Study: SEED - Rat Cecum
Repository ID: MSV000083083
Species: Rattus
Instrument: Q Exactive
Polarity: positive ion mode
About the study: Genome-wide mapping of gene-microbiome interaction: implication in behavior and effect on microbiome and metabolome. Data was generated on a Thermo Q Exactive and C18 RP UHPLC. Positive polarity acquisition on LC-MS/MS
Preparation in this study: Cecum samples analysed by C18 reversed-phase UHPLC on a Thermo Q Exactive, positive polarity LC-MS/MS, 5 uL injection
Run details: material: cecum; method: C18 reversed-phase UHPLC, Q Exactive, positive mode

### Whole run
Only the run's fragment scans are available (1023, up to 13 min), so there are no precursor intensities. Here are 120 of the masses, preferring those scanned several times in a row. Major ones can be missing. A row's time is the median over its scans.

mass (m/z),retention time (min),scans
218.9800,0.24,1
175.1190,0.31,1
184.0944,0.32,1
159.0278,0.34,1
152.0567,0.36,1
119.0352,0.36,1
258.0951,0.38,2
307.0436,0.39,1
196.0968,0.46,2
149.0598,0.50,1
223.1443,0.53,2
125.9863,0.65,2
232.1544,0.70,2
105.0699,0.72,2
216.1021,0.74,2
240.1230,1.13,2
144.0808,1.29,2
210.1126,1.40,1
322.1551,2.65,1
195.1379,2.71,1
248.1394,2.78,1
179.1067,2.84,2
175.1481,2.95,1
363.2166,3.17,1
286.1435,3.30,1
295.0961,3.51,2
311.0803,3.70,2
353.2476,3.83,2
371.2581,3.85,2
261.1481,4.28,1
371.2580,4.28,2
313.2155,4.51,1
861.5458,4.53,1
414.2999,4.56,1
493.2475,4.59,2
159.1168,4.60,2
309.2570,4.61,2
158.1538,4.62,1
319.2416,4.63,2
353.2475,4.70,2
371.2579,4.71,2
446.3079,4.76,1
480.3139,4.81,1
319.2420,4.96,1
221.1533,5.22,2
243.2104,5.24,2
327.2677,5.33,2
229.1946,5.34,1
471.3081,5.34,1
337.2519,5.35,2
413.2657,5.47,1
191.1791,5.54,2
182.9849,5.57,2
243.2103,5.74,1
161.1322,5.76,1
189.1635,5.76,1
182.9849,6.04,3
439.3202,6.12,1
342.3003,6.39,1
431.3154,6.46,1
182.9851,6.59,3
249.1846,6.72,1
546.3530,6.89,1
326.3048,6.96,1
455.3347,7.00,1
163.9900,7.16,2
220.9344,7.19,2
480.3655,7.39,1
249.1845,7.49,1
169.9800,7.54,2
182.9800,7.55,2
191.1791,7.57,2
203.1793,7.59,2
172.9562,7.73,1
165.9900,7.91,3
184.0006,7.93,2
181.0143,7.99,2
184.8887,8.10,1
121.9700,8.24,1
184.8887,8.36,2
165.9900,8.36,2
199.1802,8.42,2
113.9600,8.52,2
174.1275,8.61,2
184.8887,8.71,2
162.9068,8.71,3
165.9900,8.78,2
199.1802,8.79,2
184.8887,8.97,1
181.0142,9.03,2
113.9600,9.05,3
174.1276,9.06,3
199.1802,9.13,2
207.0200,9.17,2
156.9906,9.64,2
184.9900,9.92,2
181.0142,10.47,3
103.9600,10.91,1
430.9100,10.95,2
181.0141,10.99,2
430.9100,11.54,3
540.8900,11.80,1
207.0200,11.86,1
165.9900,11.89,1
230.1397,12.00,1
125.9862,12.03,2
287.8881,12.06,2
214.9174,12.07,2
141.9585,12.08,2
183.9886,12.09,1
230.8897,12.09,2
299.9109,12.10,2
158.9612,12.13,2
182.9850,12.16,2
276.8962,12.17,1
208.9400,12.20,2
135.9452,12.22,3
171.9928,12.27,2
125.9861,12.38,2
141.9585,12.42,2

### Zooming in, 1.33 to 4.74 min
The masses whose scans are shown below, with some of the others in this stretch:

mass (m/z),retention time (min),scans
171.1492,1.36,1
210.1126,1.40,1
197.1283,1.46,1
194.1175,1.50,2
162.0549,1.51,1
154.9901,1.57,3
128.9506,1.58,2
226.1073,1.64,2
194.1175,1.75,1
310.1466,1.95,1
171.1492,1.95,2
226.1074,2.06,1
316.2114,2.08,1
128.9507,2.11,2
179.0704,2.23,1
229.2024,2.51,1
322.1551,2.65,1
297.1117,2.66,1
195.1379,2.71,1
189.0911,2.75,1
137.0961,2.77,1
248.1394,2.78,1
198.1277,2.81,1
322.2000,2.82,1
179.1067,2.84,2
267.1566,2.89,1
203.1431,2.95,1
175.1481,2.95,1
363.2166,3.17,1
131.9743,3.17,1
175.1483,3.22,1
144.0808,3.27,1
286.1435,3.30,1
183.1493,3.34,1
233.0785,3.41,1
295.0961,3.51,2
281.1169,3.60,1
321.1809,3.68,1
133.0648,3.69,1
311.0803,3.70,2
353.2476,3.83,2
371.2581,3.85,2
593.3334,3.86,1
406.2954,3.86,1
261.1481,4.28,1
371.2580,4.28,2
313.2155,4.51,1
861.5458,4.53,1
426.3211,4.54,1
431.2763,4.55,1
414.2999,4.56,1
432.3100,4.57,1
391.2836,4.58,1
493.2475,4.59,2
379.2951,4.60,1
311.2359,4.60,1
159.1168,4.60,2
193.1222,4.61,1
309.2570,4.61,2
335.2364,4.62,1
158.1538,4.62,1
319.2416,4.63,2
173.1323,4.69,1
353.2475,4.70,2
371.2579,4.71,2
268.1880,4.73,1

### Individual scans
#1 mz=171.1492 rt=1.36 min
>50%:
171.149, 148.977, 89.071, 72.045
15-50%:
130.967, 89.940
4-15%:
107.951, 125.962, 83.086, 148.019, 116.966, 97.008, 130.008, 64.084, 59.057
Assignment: Best ion formula, uncertain: C9H19N2O+.

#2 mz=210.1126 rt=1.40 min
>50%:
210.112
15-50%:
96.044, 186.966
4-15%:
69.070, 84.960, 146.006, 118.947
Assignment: Best ion formula, uncertain: C11H16NO3+.
Fragment ions:
- 210.112 C11H16NO3+ precursor
- 96.044 C5H6NO+
- 69.070 C5H9+

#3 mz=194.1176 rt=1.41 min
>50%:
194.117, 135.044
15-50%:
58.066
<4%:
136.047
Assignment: [M]+ of C11H16NO2; best candidate, uncertain: (4-carboxyphenyl)methyl-trimethylazanium, C[N+](C)(C)Cc1ccc(C(=O)O)cc1.
Fragment ions:
- 194.117 C11H16NO2+ precursor
- 135.044 C8H7O2+ (loss of C3H9N)
- 58.066 C3H8N+
Structure candidates for C11H16NO2 [M]+, most likely first:
- (4-carboxyphenyl)methyl-trimethylazanium, C[N+](C)(C)Cc1ccc(C(=O)O)cc1: 0.58
- (3-carboxyphenyl)methyl-trimethylazanium, C[N+](C)(C)Cc1cccc(C(=O)O)c1: 0.06
- something else: 0.36

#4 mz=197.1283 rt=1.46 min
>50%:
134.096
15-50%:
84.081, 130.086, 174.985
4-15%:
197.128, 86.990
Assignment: Likely alpha-Amino-1H-pyrrole-1-hexanoic acid, NC(CCCCn1cccc1)C(=O)O (C10H16N2O2, [M+H]+). Class: Carboxylic acids and derivatives.
Fragment ions:
- 197.128 C10H17N2O2+ precursor
- 134.096 C9H12N+ (loss of CH5NO2)
- 130.086 C6H12NO2+ (*CCCCC(N)C(=O)O)
- 84.081 C5H10N+
Structure candidates for C10H16N2O2 [M+H]+, most likely first:
- alpha-Amino-1H-pyrrole-1-hexanoic acid, NC(CCCCn1cccc1)C(=O)O: 0.72
- something else: 0.28

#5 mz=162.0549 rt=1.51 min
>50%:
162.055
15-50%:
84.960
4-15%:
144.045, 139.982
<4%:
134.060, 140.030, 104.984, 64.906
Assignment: Best ion formula, uncertain: C9H8NO2+.

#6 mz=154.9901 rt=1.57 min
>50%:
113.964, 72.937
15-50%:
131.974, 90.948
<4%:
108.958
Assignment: Likely inorganic or metal-containing ion.

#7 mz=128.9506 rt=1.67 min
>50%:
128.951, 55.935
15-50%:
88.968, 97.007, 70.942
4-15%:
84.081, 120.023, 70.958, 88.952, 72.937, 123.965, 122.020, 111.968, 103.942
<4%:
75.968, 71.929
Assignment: Likely inorganic or metal-containing ion.

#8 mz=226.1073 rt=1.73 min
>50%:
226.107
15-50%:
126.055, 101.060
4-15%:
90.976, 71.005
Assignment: Ion C11H16NO4+, likely [M+H]+ of C11H15NO4; structure open.
Fragment ions:
- 226.107 C11H16NO4+ precursor
- 126.055 C6H8NO2+
- 101.060 C5H9O2+
Structure candidates for C11H15NO4 [M+H]+, most likely first:
- Cc1c(O)c(=O)ccn1C1CCC(CO)O1: 0.22
- Cc1cn(C2CCC(CO)O2)c(=O)cc1O: 0.04
- something else: 0.74

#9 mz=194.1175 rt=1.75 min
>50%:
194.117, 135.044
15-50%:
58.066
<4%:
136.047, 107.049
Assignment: [M]+ of C11H16NO2; best candidate, uncertain: (4-carboxyphenyl)methyl-trimethylazanium, C[N+](C)(C)Cc1ccc(C(=O)O)cc1.
Fragment ions:
- 194.117 C11H16NO2+ precursor
- 135.044 C8H7O2+ (loss of C3H9N)
- 58.066 C3H8N+
Structure candidates for C11H16NO2 [M]+, most likely first:
- (4-carboxyphenyl)methyl-trimethylazanium, C[N+](C)(C)Cc1ccc(C(=O)O)cc1: 0.58
- (3-carboxyphenyl)methyl-trimethylazanium, C[N+](C)(C)Cc1cccc(C(=O)O)c1: 0.06
- something else: 0.36

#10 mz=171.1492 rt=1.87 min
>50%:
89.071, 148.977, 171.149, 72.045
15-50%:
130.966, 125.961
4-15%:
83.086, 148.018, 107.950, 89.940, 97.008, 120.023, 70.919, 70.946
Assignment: [M+H]+ of C9H18N2O; best candidate, uncertain: 3-Cyclohexyl-1,1-dimethylurea, CN(C)C(=O)NC1CCCCC1.
Fragment ions:
- 171.149 C9H19N2O+ precursor
- 89.071 C3H9N2O+ (loss of C6H10)
- 83.086 C6H11+ (loss of C3H8N2O)
- 72.045 C3H6NO+ (loss of C6H13N)
Structure candidates for C9H18N2O [M+H]+, most likely first:
- 3-Cyclohexyl-1,1-dimethylurea, CN(C)C(=O)NC1CCCCC1: 0.60
- something else: 0.40

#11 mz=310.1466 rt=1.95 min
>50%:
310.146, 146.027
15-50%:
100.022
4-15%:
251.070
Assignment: Best ion formula, uncertain: C16H24NO3S+. A better scan would help confirm this.
Fragment ions:
- 310.146 C16H24NO3S+ precursor
- 146.027 C5H8NO2S+
- 100.022 C4H6NS+
Structure candidates for C16H23NO3S [M+H]+, most likely first:
- CCC(C)(C)c1ccc(OCC2NC(C(=O)O)CS2)cc1: 0.24
- Cc1ccc(C(C)(C)C)c(OCC2NC(C(=O)O)CS2)c1: 0.07
- something else: 0.69

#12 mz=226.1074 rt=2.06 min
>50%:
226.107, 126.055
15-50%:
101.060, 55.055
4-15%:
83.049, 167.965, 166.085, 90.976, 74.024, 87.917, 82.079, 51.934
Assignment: Best ion formula, uncertain: C11H16NO4+.
Fragment ions:
- 226.107 C11H16NO4+ precursor
- 166.085 C9H12NO2+ (loss of C2H4O2)
- 126.055 C6H8NO2+
- 101.060 C5H9O2+
- 83.049 C5H7O+
- 74.024 C2H4NO2+
- 55.055 C4H7+
Structure candidates for C11H15NO4 [M+H]+, most likely first:
- 5-(3-hydroxy-2-methyl-4-oxo-1-pyridinyl)pentanoic acid, Cc1c(O)c(=O)ccn1CCCCC(=O)O: 0.35
- something else: 0.65

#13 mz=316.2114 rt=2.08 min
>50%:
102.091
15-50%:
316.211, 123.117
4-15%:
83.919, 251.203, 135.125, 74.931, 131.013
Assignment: Ion C16H30NO5+, likely [M+H]+ of C16H29NO5; structure open. A better scan would help confirm this.
Fragment ions:
- 316.211 C16H30NO5+ precursor
- 123.117 C9H15+
- 102.091 C5H12NO+

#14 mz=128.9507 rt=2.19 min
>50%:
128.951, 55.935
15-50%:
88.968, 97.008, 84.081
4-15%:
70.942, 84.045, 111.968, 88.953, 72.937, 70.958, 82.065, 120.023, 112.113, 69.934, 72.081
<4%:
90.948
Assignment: Likely inorganic or metal-containing ion.

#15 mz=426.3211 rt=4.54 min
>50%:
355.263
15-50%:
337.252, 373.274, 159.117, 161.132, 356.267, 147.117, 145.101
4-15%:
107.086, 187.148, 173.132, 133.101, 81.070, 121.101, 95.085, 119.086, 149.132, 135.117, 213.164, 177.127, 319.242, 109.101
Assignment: Likely Muricholic acid, CC(CCC(=O)O)C1CCC2C3C(O)C(O)C4CC(O)CCC4(C)C3CCC12C (C24H40O5, [M+NH4]+). Class: Steroids and steroid derivatives.
Fragment ions:
- 373.274 C24H37O3+ (loss of 2 H2O + NH3)
- 355.263 C24H35O2+
- 337.252 C24H33O+
- 213.164 C16H21+
- 187.148 C14H19+
- 177.127 C12H17O+
- 173.132 C13H17+
- 161.132 C12H17+
- 159.117 C12H15+
- 149.132 C11H17+
- 147.117 C11H15+
- 145.101 C11H13+
- 135.117 C10H15+
- 133.101 C10H13+
- 121.101 C9H13+
- 119.086 C9H11+
- 109.101 C8H13+
- 107.086 C8H11+
- 95.085 C7H11+
- 81.070 C6H9+
Structure candidates for C24H40O5 [M+NH4]+, most likely first:
- Muricholic acid, CC(CCC(=O)O)C1CCC2C3C(O)C(O)C4CC(O)CCC4(C)C3CCC12C: 0.73
- CC(CCC(=O)O)C1CCC2C3C(O)CC4CC(O)CCC4(C)C3C(O)CC12C: 0.05
- something else: 0.22

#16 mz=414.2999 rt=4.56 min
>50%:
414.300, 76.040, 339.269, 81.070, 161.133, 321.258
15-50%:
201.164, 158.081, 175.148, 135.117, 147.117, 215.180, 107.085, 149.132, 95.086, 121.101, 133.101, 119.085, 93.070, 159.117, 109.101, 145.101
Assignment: Composition C26H40NO3+; not identified further. Class: Steroids and steroid derivatives.
Fragment ions:
- 414.300 C26H40NO3+ precursor
- 339.269 C24H35O+ (loss of C2H5NO2)
- 321.258 C24H33+ (loss of C2H7NO3)
- 215.180 C16H23+
- 201.164 C15H21+
- 175.148 C13H19+
- 161.133 C12H17+
- 159.117 C12H15+
- 158.081 C7H12NO3+
- 149.132 C11H17+
- 147.117 C11H15+
- 145.101 C11H13+
- 135.117 C10H15+
- 133.101 C10H13+
- 121.101 C9H13+
- 119.085 C9H11+
- 109.101 C8H13+
- 107.085 C8H11+
- 95.086 C7H11+
- 93.070 C7H9+
- 81.070 C6H9+
- 76.040 C2H6NO2+

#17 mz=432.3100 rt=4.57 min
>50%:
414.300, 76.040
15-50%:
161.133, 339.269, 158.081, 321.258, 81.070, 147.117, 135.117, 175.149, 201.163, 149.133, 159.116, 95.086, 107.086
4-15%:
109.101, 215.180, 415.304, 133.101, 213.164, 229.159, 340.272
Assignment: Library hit: Glycoursodeoxycholic acid; C26H43NO5; [M+H-H2O]+; CC(CCC(=O)NCC(=O)O)C1CCC2C3C(O)CC4CC(O)CCC4(C)C3CCC12C. No standard was run, so an isomer is possible. Class: Lipids and lipid-like molecules / Steroids and steroid derivatives.
Fragment ions:
- 414.300 C26H40NO3+ (loss of H2O)
- 339.269 C24H35O+ (loss of C2H7NO3)
- 321.258 C24H33+
- 229.159 C16H21O+
- 215.180 C16H23+
- 213.164 C16H21+
- 201.163 C15H21+
- 175.149 C13H19+
- 161.133 C12H17+
- 159.116 C12H15+
- 158.081 C7H12NO3+ (*C(C)CCC(=O)NCC(=O)O)
- 149.133 C11H17+
- 147.117 C11H15+
- 135.117 C10H15+
- 133.101 C10H13+
- 109.101 C8H13+
- 107.086 C8H11+
- 95.086 C7H11+
- 81.070 C6H9+
- 76.040 C2H6NO2+

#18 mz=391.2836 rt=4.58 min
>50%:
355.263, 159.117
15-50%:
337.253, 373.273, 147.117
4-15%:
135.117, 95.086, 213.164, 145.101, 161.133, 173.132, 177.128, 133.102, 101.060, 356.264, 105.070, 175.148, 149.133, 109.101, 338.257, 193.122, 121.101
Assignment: Comes out with scan 15, and together they fit one molecule, C24H40O5, as [M+NH4]+ there and [M+H-H2O]+ here. So this ion is probably C24H39O4+.
Fragment ions:
- 373.273 C24H37O3+ (loss of H2O)
- 355.263 C24H35O2+ (loss of 2 H2O)
- 337.253 C24H33O+ (loss of 3 H2O)
- 213.164 C16H21+
- 193.122 C12H17O2+
- 177.128 C12H17O+
- 175.148 C13H19+
- 173.132 C13H17+
- 161.133 C12H17+
- 159.117 C12H15+
- 149.133 C11H17+
- 147.117 C11H15+
- 145.101 C11H13+
- 135.117 C10H15+
- 133.102 C10H13+
- 121.101 C9H13+
- 109.101 C8H13+
- 105.070 C8H9+
- 101.060 C5H9O2+
- 95.086 C7H11+

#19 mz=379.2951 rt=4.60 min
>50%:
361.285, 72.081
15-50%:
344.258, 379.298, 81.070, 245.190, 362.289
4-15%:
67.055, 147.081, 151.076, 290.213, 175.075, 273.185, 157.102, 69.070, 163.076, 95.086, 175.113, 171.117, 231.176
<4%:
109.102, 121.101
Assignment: Ion C22H39N2O3+, likely [M+H]+ of C22H38N2O3; structure open.
Fragment ions:
- 379.298 C22H39N2O3+ precursor
- 361.285 C22H37N2O2+ (loss of H2O)
- 344.258 C22H34NO2+ (loss of H2O + NH3)
- 245.190 C17H25O+
- 175.113 C12H15O+
- 175.075 C11H11O2+
- 171.117 C13H15+
- 163.076 C10H11O2+
- 157.102 C12H13+
- 151.076 C9H11O2+
- 95.086 C7H11+
- 81.070 C6H9+
- 72.081 C4H10N+
- 69.070 C5H9+
- 67.055 C5H7+

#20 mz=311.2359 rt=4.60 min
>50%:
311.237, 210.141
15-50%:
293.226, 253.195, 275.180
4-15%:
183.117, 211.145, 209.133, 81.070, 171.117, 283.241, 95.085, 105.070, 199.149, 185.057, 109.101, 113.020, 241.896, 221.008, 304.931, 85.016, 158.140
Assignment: Best ion formula, uncertain: C22H31O+.
Fragment ions:
- 311.237 C22H31O+ precursor
- 293.226 C22H29+ (loss of H2O)
- 253.195 C19H25+ (loss of C3H6O)
- 210.141 C16H18+•
- 209.133 C16H17+
- 199.149 C15H19+
- 183.117 C14H15+
- 171.117 C13H15+
- 109.101 C8H13+
- 105.070 C8H9+
- 95.085 C7H11+
- 81.070 C6H9+

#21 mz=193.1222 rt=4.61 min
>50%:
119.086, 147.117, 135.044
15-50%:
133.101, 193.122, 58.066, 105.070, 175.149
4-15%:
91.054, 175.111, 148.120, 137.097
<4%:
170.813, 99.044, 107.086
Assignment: Composition C12H17O2+; not identified further.
Fragment ions:
- 193.122 C12H17O2+ precursor
- 175.111 C12H15O+ (loss of H2O)
- 147.117 C11H15+ (loss of CH2O2)
- 137.097 C9H13O+ (loss of C3H4O)
- 135.044 C8H7O2+ (loss of C4H10)
- 133.101 C10H13+ (loss of C2H4O2)
- 119.086 C9H11+ (loss of C3H6O2)
- 105.070 C8H9+ (loss of C4H8O2)
- 91.054 C7H7+

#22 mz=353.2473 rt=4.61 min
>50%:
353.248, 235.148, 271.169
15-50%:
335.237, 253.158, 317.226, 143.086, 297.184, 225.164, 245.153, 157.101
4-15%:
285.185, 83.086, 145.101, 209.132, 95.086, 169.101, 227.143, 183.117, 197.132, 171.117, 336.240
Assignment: Composition C24H33O2+; not identified further. Class: Steroids and steroid derivatives.
Fragment ions:
- 353.248 C24H33O2+ precursor
- 335.237 C24H31O+ (loss of H2O)
- 317.226 C24H29+ (loss of 2 H2O)
- 297.184 C20H25O2+ (loss of C4H8)
- 285.185 C19H25O2+ (loss of C5H8)
- 271.169 C18H23O2+ (loss of C6H10)
- 253.158 C18H21O+
- 245.153 C16H21O2+
- 235.148 C18H19+
- 227.143 C16H19O+
- 225.164 C17H21+
- 209.132 C16H17+
- 197.132 C15H17+
- 183.117 C14H15+
- 171.117 C13H15+
- 169.101 C13H13+
- 157.101 C12H13+
- 145.101 C11H13+
- 143.086 C11H11+
- 95.086 C7H11+
- 83.086 C6H11+

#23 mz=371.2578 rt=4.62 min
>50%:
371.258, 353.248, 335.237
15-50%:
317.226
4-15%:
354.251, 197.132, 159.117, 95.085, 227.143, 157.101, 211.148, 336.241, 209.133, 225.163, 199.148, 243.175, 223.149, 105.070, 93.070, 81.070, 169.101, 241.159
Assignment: Composition C24H35O3+; not identified further. Class: Steroids and steroid derivatives.
Fragment ions:
- 371.258 C24H35O3+ precursor
- 353.248 C24H33O2+ (loss of H2O)
- 335.237 C24H31O+ (loss of 2 H2O)
- 317.226 C24H29+ (loss of 3 H2O)
- 243.175 C17H23O+
- 241.159 C17H21O+
- 227.143 C16H19O+
- 225.163 C17H21+
- 223.149 C17H19+
- 211.148 C16H19+
- 209.133 C16H17+
- 199.148 C15H19+
- 197.132 C15H17+
- 169.101 C13H13+
- 159.117 C12H15+
- 157.101 C12H13+
- 105.070 C8H9+
- 95.085 C7H11+
- 93.070 C7H9+
- 81.070 C6H9+

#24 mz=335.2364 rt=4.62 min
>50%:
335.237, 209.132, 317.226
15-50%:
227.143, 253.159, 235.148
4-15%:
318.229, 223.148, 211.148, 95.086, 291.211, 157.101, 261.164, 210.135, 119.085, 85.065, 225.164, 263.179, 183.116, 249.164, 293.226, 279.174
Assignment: Best ion formula, uncertain: C24H31O+.
Fragment ions:
- 335.237 C24H31O+ precursor
- 317.226 C24H29+ (loss of H2O)
- 293.226 C22H29+ (loss of C2H2O)
- 291.211 C22H27+ (loss of C2H4O)
- 279.174 C20H23O+ (loss of C4H8)
- 263.179 C20H23+ (loss of C4H8O)
- 261.164 C20H21+ (loss of C4H10O)
- 253.159 C18H21O+ (loss of C6H10)
- 249.164 C19H21+ (loss of C5H10O)
- 235.148 C18H19+
- 227.143 C16H19O+
- 225.164 C17H21+
- 223.148 C17H19+
- 211.148 C16H19+
- 209.132 C16H17+
- 183.116 C14H15+
- 157.101 C12H13+
- 119.085 C9H11+
- 95.086 C7H11+
- 85.065 C5H9O+

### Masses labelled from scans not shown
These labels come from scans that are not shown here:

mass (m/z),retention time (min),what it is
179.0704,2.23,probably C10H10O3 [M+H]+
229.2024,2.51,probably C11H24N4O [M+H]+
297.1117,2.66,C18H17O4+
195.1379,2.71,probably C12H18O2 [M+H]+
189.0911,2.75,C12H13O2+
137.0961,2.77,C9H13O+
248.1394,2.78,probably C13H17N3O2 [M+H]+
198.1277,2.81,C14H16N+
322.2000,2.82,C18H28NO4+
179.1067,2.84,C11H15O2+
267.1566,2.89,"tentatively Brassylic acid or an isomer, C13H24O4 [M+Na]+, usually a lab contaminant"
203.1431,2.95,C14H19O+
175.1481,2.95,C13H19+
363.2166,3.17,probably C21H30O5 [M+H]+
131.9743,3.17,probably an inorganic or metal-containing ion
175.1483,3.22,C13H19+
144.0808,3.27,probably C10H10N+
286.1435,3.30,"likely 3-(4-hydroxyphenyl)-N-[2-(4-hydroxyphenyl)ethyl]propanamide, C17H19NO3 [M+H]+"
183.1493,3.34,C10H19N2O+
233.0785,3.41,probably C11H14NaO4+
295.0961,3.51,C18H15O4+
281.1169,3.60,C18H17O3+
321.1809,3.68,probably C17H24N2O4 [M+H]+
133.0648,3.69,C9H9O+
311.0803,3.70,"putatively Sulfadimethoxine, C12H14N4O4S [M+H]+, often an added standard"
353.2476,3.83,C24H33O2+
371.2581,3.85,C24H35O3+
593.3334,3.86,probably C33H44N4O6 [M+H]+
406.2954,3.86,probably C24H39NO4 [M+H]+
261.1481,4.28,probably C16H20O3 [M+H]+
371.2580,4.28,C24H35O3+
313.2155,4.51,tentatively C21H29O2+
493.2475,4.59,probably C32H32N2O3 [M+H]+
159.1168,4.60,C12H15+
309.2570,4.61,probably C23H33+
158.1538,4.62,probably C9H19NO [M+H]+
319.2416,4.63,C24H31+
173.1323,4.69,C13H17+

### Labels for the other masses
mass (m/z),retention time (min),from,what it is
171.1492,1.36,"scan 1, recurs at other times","tentatively C9H19N2O+ (perhaps background, or a peak's tail)"
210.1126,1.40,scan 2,tentatively C11H16NO3+
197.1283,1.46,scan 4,"likely alpha-Amino-1H-pyrrole-1-hexanoic acid, C10H16N2O2 [M+H]+"
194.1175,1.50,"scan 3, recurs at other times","tentatively (4-carboxyphenyl)methyl-trimethylazanium, C11H16NO2 [M]+, usually a lab contaminant (perhaps background, or a peak's tail)"
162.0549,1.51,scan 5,tentatively C9H8NO2+
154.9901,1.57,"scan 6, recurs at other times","probably an inorganic or metal-containing ion (perhaps background, or a peak's tail)"
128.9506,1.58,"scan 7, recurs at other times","probably an inorganic or metal-containing ion (perhaps background, or a peak's tail)"
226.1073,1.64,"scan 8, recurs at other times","probably C11H15NO4 [M+H]+ (perhaps background, or a peak's tail)"
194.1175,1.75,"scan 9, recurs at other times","tentatively (4-carboxyphenyl)methyl-trimethylazanium, C11H16NO2 [M]+, usually a lab contaminant (perhaps background, or a peak's tail)"
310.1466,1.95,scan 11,tentatively C16H24NO3S+
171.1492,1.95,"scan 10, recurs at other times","tentatively 3-Cyclohexyl-1,1-dimethylurea, C9H18N2O [M+H]+ (perhaps background, or a peak's tail)"
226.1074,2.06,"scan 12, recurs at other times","tentatively C11H16NO4+ (perhaps background, or a peak's tail)"
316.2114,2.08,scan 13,probably C16H29NO5 [M+H]+
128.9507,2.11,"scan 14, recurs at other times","probably an inorganic or metal-containing ion (perhaps background, or a peak's tail)"
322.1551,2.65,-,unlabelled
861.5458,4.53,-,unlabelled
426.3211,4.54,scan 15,"likely Muricholic acid, C24H40O5 [M+NH4]+"
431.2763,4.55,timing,probably [M+Na]+ of the molecule that gives 426.3211 (likely Muricholic acid)
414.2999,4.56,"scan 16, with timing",probably [M+H-2H2O]+ of the molecule that gives 432.3100 (putatively Glycoursodeoxycholic acid)
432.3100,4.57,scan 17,"putatively Glycoursodeoxycholic acid, C26H43NO5 [M+H-H2O]+"
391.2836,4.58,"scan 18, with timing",probably [M+H-H2O]+ of the molecule that gives 426.3211 (likely Muricholic acid)
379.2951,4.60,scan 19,probably C22H38N2O3 [M+H]+
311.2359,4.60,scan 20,tentatively C22H31O+
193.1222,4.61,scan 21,C12H17O2+
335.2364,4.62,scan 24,tentatively C24H31O+
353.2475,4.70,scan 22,C24H33O2+
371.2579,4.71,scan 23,C24H35O3+
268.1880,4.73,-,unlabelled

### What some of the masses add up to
- At 4.54 min, 3 masses probably come from one molecule, likely Muricholic acid (C24H40O5): 426.3211 [M+NH4]+, 431.2763 [M+Na]+ and 391.2836 [M+H-H2O]+.
- At 4.57 min, 2 masses probably come from one molecule, putatively Glycoursodeoxycholic acid (C26H43NO5): 432.3100 [M+H-H2O]+ and 414.2999 [M+H-2H2O]+.